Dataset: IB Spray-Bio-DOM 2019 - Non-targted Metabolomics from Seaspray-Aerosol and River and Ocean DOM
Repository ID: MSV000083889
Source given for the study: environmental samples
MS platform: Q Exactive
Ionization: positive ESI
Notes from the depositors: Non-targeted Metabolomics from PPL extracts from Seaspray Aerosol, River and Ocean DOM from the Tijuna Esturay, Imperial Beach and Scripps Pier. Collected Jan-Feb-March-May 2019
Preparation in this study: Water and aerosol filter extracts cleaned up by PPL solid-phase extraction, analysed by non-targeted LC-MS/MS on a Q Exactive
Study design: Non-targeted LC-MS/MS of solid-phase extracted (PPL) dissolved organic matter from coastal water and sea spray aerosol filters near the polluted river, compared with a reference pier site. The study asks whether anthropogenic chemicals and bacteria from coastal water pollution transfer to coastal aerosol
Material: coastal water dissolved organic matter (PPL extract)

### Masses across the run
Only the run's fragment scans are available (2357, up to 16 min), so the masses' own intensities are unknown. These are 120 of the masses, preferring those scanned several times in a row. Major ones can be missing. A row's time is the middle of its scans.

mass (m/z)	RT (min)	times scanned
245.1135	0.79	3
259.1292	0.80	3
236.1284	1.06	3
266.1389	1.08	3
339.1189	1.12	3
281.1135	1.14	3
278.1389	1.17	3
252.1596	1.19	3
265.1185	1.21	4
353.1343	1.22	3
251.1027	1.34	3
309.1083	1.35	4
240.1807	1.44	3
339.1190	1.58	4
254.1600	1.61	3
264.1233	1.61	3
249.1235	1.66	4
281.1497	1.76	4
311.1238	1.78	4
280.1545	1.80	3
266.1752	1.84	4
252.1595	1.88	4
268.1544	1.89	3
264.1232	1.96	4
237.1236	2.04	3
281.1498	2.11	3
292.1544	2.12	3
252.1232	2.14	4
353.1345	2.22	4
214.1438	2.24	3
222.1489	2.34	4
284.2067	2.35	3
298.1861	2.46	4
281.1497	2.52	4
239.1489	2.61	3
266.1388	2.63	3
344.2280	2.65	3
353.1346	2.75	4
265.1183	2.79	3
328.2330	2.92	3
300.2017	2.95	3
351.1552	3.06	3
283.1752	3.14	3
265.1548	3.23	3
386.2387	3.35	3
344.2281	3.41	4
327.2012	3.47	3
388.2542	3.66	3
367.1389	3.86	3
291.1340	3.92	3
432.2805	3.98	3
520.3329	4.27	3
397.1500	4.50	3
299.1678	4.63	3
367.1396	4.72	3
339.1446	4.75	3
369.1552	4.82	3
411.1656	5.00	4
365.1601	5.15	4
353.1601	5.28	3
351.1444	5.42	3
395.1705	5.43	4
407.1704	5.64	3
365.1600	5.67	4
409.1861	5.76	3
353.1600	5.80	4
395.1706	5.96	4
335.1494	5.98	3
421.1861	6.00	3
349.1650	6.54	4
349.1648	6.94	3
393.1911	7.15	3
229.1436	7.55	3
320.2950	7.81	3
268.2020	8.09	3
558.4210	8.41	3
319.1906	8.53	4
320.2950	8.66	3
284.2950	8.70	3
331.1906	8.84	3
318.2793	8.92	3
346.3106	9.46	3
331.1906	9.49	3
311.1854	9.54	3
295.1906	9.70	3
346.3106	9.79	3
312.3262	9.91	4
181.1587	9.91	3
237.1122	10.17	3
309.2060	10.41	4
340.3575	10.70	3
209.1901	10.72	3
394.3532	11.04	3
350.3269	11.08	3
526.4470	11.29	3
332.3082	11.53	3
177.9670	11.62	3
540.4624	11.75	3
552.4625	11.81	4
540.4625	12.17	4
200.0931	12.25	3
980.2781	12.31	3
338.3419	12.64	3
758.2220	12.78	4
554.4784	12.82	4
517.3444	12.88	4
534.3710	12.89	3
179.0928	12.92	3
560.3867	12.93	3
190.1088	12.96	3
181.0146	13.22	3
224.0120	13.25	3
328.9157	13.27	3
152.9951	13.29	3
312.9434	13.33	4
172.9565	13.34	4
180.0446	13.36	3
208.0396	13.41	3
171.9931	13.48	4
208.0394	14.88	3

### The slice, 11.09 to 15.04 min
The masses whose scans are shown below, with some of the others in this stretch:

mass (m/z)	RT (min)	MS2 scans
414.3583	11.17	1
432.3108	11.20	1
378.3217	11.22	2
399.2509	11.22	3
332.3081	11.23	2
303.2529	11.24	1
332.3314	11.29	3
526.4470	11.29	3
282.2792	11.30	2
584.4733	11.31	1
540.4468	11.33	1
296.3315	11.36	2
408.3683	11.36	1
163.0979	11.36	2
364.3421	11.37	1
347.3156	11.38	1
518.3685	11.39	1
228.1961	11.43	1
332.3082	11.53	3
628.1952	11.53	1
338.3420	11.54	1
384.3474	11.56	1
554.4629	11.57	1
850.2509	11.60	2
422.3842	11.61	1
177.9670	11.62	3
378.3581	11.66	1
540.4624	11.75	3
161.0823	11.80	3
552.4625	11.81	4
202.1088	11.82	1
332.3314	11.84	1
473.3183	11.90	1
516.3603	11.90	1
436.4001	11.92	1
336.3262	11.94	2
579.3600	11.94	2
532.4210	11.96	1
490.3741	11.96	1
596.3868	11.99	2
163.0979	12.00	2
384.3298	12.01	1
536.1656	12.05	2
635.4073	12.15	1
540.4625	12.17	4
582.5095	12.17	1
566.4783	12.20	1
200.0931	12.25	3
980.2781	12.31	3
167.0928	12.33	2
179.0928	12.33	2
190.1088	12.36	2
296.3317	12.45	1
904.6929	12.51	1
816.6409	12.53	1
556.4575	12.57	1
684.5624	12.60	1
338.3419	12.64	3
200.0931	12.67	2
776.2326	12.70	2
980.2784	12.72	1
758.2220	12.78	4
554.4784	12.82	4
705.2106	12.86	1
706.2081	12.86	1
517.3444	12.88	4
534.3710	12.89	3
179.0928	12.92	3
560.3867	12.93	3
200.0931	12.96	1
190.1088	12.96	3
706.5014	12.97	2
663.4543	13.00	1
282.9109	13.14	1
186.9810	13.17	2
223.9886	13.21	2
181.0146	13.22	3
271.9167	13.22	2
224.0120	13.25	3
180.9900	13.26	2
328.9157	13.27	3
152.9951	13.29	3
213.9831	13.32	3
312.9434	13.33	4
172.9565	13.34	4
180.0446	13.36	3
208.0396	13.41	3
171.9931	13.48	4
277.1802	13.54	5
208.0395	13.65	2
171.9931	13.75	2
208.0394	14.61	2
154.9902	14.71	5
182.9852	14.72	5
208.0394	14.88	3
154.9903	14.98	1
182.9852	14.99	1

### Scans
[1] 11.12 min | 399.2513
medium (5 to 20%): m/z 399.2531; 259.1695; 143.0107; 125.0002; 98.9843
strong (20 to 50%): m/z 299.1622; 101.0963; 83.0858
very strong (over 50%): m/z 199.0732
[M+H]+ of C18H39O7P. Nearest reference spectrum Tri(butoxyethyl)phosphate, CCCCOCCOP(=O)(OCCOCCCC)OCCOCCCC; the fit is partial, so an isomer is as likely.

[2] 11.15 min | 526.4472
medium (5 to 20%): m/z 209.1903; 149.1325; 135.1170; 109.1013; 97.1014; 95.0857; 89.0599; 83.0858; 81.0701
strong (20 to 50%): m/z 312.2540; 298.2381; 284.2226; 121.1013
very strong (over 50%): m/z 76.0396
The ion is C31H60NO5+.

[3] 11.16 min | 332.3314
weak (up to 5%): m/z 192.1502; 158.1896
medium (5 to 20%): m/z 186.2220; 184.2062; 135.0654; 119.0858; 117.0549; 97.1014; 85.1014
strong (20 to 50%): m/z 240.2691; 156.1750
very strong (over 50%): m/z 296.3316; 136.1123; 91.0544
The ion is C23H42N+.

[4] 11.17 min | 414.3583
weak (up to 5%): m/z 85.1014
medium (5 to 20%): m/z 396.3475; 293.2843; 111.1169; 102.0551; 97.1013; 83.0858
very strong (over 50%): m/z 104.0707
Assigned product ions: 104.0707 C4H10NO2+, 97.1013 C7H13+, 83.0858 C6H11+. The ion is C24H48NO4+. Class: Carboxylic acids and derivatives.

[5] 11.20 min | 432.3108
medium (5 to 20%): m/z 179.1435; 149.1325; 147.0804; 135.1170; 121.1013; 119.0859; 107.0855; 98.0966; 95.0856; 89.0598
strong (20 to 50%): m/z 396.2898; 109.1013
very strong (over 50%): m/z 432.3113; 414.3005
Fragments: 414.3005 C26H40NO3+, 396.2898 C26H38NO2+, 147.0804 C10H11O+, 121.1013 C9H13+, 109.1013 C8H13+, 95.0856 C7H11+. The ion is C26H42NO4+.

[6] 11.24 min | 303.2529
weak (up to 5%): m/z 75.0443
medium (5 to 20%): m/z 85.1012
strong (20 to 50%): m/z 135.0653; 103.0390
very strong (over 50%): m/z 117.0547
Ion C17H35O4+, likely [M+H]+ of C17H34O4; structure open.

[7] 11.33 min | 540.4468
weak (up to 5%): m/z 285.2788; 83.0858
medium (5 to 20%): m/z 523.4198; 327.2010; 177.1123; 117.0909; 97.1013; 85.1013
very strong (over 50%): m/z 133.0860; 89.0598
Peaks explained: 523.4198 C28H59O8+, 327.2010 C14H31O8+, 97.1013 C7H13+, 85.1013 C6H13+. Ion C28H62NO8+, likely [M+NH4]+ of C28H58O8; structure open.
Structure candidates for C28H58O8 [M+NH4]+, most likely first: CCCCCCCCCCCCCCOCCOCCOCCOCCOCCOCCOCCO 50%; other 50%

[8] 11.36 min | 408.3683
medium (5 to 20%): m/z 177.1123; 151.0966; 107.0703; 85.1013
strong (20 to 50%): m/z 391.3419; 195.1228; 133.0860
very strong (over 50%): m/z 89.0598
Ion C22H50NO5+, likely [M+NH4]+ of C22H46O5; structure open.
Structure candidates for C22H46O5 [M+NH4]+, most likely first: 2-[2-[2-(2-tetradecoxyethoxy)ethoxy]ethoxy]ethanol, CCCCCCCCCCCCCCOCCOCCOCCOCCO 56%; other 44%

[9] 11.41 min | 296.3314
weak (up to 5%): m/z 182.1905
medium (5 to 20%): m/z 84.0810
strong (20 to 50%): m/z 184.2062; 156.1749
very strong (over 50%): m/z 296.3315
The ion is C20H42N+.

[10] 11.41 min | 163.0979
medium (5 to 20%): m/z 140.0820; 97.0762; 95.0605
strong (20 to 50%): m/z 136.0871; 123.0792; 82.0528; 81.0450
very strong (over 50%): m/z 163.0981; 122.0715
Peaks explained: 136.0871 C7H10N3+, 122.0715 C6H8N3+, 97.0762 C5H9N2+, 95.0605 C5H7N2+, 81.0450 C4H5N2+. The ion is C8H11N4+.

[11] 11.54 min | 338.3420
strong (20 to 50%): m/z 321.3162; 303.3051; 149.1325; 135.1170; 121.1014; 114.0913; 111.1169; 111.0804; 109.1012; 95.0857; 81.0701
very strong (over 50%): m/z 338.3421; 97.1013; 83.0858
The ion is C22H44NO+. Class: Fatty Acyls.

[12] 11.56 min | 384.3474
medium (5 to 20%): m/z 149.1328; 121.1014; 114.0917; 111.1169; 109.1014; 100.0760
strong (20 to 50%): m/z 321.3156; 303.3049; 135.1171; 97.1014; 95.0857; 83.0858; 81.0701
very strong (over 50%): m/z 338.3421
Fragment formulas: 338.3421 C22H44NO+, 97.1014 C7H13+, 83.0858 C6H11+. Ion C23H46NO3+, likely [M+H]+ of C23H45NO3; structure open.
Structure candidates for C23H45NO3 [M+H]+, most likely first: 23-amino-23-oxotricosanoic acid, NC(=O)CCCCCCCCCCCCCCCCCCCCCC(=O)O 14%; other 86%

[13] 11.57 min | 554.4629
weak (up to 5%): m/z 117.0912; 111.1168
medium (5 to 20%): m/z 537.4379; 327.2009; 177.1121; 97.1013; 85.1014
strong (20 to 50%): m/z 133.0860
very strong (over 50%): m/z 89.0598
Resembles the [M+NH4]+ spectrum of Polidocanol (CCCCCCCCCCCCOCCOCCOCCOCCOCCOCCOCCOCCOCCO, m/z 600.4681); the precursor differs by -CH2O2. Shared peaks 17, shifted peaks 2. That gives C29H60O8 ([M+NH4]+). The scaffold is a hypothesis.

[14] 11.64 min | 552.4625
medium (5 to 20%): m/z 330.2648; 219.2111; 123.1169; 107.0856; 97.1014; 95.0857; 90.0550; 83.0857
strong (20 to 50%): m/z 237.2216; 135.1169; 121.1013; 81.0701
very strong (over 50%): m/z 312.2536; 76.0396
Peaks explained: 312.2536 C18H34NO3+, 76.0396 C2H6NO2+. The ion is C33H62NO5+.

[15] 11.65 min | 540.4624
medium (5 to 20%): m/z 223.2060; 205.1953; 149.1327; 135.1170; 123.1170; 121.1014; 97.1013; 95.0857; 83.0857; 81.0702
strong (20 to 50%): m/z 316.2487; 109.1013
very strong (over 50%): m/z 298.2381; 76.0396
The ion is C32H62NO5+.

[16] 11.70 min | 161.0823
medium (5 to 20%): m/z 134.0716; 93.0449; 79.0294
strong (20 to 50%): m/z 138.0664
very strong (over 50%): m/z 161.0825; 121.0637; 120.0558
Fragments: 134.0716 C7H8N3+, 120.0558 C6H6N3+, 93.0449 C5H5N2+, 79.0294 C4H3N2+. The ion is C8H9N4+.

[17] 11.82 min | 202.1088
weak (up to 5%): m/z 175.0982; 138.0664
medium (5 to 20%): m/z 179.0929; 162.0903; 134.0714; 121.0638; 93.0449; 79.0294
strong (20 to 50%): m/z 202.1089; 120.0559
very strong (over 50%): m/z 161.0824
Assigned ions: 161.0824 C8H9N4+, 120.0559 C6H6N3+, 93.0449 C5H5N2+. The ion is C10H12N5+.

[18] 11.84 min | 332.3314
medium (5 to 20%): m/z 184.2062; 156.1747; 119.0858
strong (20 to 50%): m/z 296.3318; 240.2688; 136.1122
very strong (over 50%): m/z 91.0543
The ion is C23H42N+.

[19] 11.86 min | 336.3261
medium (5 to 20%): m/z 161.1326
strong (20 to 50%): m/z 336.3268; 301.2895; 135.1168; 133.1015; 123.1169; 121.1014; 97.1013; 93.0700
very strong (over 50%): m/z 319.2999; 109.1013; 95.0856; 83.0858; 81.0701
Ion C22H42NO+, likely [M+H]+ of C22H41NO; structure open.

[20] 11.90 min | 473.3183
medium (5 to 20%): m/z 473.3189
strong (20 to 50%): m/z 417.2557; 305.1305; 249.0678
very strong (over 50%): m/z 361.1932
Peaks explained: 361.1932 C21H30O3P+, 305.1305 C17H22O3P+, 249.0678 C13H14O3P+. Ion C29H46O3P+, likely [M+H]+ of C29H45O3P; structure open.
Structure candidates for C29H45O3P [M+H]+, most likely first: CC(C)(C)c1ccc(OP(C)(=O)Oc2ccc(C(C)(C)C)cc2C(C)(C)C)c(C(C)(C)C)c1 25%; bis(2,4-ditert-butylphenyl) methyl phosphite, COP(Oc1ccc(C(C)(C)C)cc1C(C)(C)C)Oc1ccc(C(C)(C)C)cc1C(C)(C)C 14%; Cc1cc(C(C)(C)C)c(OP(O)Oc2ccc(C(C)(C)C)cc2C(C)(C)C)c(C(C)(C)C)c1 11%; other 50%

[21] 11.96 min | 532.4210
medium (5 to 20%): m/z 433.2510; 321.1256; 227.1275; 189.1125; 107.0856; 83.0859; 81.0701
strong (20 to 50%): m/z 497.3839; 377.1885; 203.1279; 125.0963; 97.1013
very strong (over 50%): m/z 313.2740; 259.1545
Ion formula probably C29H58NO7+.

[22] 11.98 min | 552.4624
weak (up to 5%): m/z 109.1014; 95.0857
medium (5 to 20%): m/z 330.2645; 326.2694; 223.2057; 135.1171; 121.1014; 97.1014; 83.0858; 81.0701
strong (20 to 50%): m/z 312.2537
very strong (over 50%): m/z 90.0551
Assigned ions: 326.2694 C19H36NO3+, 312.2537 C18H34NO3+, 90.0551 C3H8NO2+. The ion is C33H62NO5+.

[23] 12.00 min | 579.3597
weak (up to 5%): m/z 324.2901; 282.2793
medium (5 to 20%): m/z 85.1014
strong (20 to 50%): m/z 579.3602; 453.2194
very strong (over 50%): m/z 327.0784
Ion C36H52O4P+, likely [M+H]+ of C36H51O4P; structure open. Class: Organic phosphoric acids and derivatives.
Structure candidates for C36H51O4P [M+H]+, most likely first: bis(4-nonylphenyl) phenyl phosphate, CCCCCCCCCc1ccc(OP(=O)(Oc2ccccc2)Oc2ccc(CCCCCCCCC)cc2)cc1 5%; bis(2-nonylphenyl) phenyl phosphate, CCCCCCCCCc1ccccc1OP(=O)(Oc1ccccc1)Oc1ccccc1CCCCCCCCC 5%; other 90%

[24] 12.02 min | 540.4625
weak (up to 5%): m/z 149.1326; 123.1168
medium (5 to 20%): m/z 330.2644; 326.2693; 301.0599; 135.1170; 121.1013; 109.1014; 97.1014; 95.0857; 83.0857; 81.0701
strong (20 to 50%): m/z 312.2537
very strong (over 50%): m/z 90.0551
The ion is C32H62NO5+.

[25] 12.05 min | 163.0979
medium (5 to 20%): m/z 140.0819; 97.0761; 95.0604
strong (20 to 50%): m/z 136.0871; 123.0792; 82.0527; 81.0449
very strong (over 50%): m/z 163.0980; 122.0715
Fragments: 136.0871 C7H10N3+, 122.0715 C6H8N3+, 81.0449 C4H5N2+. The ion is C8H11N4+.

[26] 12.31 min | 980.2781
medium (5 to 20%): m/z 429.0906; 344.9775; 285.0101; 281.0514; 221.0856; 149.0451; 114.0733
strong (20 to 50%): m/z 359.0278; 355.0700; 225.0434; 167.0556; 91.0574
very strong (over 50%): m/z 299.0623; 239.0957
Reads as siloxane background ion.

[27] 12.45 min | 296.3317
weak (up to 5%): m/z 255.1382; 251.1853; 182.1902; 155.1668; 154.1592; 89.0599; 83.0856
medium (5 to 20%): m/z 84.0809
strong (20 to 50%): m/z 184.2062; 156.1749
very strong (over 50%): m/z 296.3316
Ion C20H42N+, likely [M]+ of C20H42N; structure open.

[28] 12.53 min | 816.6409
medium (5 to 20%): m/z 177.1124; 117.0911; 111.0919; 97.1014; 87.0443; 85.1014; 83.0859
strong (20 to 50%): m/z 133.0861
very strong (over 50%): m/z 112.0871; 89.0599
Ion C42H90NO13+, likely [M+NH4]+ of C42H86O13; structure open.
Structure candidates for C42H86O13 [M+NH4]+, most likely first: CCCCCCCCCCCCCCCCCCOCCOCCOCCOCCOCCOCCOCCOCCOCCOCCOCCOCCO 48%; CCCCCCCCC(CCCCCCCC)COCCOCCOCCOCCOCCOCCOCCOCCOCCOCCOCCOCCO 3%; other 49%

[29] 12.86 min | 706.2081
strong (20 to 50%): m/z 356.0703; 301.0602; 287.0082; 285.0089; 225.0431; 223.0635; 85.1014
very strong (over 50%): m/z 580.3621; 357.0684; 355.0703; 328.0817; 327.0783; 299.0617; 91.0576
Fragments with one fitting formula: 85.1014 C6H13+. Formula: undetermined. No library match.

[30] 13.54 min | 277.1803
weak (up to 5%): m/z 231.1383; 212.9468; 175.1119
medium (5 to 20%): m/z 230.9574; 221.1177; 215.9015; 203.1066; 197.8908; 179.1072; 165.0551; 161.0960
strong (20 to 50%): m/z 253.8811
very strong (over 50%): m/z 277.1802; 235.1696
Neutral losses: C2H2O to 235.1696, C4H8 to 221.1177. Assigned product ions: 235.1696 C15H23O2+, 179.1072 C11H15O2+. Ion C17H25O3+, likely [M+H]+ of C17H24O3; structure open.

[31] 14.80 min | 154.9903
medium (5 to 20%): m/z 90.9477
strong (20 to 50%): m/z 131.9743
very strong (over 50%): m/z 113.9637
Likely iron adduct ion: FeC4H7N2O+.

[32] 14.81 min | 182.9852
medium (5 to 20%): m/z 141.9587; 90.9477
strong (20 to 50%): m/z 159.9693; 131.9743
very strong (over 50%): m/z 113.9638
Reads as inorganic or metal-containing ion.

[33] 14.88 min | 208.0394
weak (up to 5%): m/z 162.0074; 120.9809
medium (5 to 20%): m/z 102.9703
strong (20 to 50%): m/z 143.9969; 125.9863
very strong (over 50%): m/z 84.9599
Likely calcium adduct ion: CaC7H10N3O2+.

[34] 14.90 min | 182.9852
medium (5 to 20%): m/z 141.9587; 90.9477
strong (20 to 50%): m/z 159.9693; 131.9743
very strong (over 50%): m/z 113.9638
Reads as inorganic or metal-containing ion.

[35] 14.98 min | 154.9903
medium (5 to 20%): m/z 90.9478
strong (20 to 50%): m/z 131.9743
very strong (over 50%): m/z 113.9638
Likely iron adduct ion: FeC4H7N2O+.

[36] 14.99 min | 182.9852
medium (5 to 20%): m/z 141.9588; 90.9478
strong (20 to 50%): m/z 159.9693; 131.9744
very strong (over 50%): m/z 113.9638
Reads as inorganic or metal-containing ion.

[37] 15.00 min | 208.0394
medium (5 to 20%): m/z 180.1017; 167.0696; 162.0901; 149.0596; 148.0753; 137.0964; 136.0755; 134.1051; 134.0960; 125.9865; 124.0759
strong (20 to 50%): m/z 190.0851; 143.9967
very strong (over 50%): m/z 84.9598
Reads as inorganic or metal-containing ion. A better scan would help confirm this.

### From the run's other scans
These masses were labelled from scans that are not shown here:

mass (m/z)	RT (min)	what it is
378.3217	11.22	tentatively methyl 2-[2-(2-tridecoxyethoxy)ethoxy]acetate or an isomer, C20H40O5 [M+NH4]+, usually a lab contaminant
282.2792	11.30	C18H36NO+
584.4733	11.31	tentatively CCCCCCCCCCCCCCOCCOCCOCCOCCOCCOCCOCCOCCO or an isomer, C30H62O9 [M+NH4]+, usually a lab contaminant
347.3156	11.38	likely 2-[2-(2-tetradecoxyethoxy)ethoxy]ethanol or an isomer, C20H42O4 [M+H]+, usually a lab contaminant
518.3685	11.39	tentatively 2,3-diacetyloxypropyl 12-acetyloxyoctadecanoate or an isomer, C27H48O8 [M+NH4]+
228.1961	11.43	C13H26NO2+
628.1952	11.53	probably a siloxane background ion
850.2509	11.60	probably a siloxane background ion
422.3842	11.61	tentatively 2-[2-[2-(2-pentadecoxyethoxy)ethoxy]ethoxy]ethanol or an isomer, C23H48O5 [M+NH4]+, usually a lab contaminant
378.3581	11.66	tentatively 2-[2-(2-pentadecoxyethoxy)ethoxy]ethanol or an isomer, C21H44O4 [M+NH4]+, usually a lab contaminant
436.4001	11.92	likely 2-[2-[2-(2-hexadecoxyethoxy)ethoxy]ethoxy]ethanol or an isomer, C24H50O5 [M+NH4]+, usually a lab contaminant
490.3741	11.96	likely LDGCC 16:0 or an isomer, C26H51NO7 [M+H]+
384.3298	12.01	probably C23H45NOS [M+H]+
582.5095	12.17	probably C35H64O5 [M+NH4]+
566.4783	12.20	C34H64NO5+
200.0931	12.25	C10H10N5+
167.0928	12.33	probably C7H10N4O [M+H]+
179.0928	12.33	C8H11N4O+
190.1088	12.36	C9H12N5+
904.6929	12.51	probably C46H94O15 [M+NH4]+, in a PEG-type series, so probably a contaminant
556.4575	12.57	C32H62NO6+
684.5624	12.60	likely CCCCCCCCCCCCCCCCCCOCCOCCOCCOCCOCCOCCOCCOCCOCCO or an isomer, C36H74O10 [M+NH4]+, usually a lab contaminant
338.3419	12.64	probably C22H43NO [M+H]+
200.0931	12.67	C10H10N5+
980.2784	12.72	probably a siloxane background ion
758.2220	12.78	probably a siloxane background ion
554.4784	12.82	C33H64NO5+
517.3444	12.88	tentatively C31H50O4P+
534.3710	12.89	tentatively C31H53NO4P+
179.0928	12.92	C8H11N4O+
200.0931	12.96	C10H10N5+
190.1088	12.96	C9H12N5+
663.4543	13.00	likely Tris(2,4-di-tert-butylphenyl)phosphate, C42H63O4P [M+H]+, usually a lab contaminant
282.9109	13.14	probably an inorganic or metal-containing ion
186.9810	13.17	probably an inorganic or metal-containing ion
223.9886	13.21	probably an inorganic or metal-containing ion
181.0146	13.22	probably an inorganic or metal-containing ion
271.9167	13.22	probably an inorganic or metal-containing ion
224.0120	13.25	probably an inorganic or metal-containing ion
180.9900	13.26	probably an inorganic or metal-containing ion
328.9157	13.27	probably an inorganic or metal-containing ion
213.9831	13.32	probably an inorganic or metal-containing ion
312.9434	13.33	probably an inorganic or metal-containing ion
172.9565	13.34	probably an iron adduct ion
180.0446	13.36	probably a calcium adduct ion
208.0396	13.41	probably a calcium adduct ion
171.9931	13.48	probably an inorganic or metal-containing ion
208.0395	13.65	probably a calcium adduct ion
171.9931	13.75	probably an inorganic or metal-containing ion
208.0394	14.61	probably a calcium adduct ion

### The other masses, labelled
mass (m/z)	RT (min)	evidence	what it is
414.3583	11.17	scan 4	C24H48NO4+
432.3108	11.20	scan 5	C26H42NO4+
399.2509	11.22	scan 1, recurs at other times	tentatively Tri(butoxyethyl)phosphate or an isomer, C18H39O7P [M+H]+, usually a lab contaminant (perhaps background, or a peak's tail)
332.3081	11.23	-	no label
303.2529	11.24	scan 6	probably C17H34O4 [M+H]+
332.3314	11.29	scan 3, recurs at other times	C23H42N+ (perhaps background, or a peak's tail)
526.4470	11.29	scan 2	C31H60NO5+
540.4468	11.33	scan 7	probably C28H58O8 [M+NH4]+, in a PEG-type series, so probably a contaminant
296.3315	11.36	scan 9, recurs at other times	C20H42N+ (perhaps background, or a peak's tail)
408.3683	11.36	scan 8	probably C22H46O5 [M+NH4]+, in a PEG-type series, so probably a contaminant
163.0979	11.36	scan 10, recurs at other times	C8H11N4+ (perhaps background, or a peak's tail)
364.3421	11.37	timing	probably [M+NH4]+ of the molecule that gives 347.3156 (likely 2-[2-(2-tetradecoxyethoxy)ethoxy]ethanol or an isomer), usually a lab contaminant
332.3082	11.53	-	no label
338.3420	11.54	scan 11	C22H44NO+
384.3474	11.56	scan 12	probably C23H45NO3 [M+H]+
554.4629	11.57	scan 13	probably C29H60O8 [M+NH4]+, in a PEG-type series, so probably a contaminant
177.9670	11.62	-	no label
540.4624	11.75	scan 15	C32H62NO5+
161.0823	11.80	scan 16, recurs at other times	C8H9N4+ (perhaps background, or a peak's tail)
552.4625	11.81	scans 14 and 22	C33H62NO5+
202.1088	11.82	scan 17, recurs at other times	C10H12N5+ (perhaps background, or a peak's tail)
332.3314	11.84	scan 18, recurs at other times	C23H42N+ (perhaps background, or a peak's tail)
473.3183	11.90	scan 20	probably C29H45O3P [M+H]+
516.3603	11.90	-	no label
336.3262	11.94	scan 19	probably C22H41NO [M+H]+
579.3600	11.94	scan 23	probably C36H51O4P [M+H]+
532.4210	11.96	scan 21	tentatively C29H58NO7+
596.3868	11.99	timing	probably [M+NH4]+ of the molecule that gives 579.3600 (C36H51O4P)
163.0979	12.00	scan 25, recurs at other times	C8H11N4+ (perhaps background, or a peak's tail)
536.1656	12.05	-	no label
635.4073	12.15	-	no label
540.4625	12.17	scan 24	C32H62NO5+
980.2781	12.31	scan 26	probably a siloxane background ion
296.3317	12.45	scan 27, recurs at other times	probably C20H42N [M]+ (perhaps background, or a peak's tail)
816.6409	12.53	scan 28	probably C42H86O13 [M+NH4]+, in a PEG-type series, so probably a contaminant
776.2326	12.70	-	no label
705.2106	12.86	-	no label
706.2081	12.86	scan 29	no label
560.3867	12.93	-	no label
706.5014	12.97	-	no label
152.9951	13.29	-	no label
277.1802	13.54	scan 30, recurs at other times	probably C17H24O3 [M+H]+ (perhaps background, or a peak's tail)
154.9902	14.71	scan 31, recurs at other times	probably an iron adduct ion (perhaps background, or a peak's tail)
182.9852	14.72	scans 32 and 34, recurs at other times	probably an inorganic or metal-containing ion (perhaps background, or a peak's tail)
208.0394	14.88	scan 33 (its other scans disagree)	probably a calcium adduct ion
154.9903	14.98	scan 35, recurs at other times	probably an iron adduct ion (perhaps background, or a peak's tail)
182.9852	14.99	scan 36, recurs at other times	probably an inorganic or metal-containing ion (perhaps background, or a peak's tail)

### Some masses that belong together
- At 11.38 min, 2 masses probably come from one molecule, likely 2-[2-(2-tetradecoxyethoxy)ethoxy]ethanol or an isomer (C20H42O4), usually a lab contaminant: 347.3156 [M+H]+ and 364.3421 [M+NH4]+.
- At 11.94 min, 2 masses probably come from one molecule, C36H51O4P: 579.3600 [M+H]+ and 596.3868 [M+NH4]+.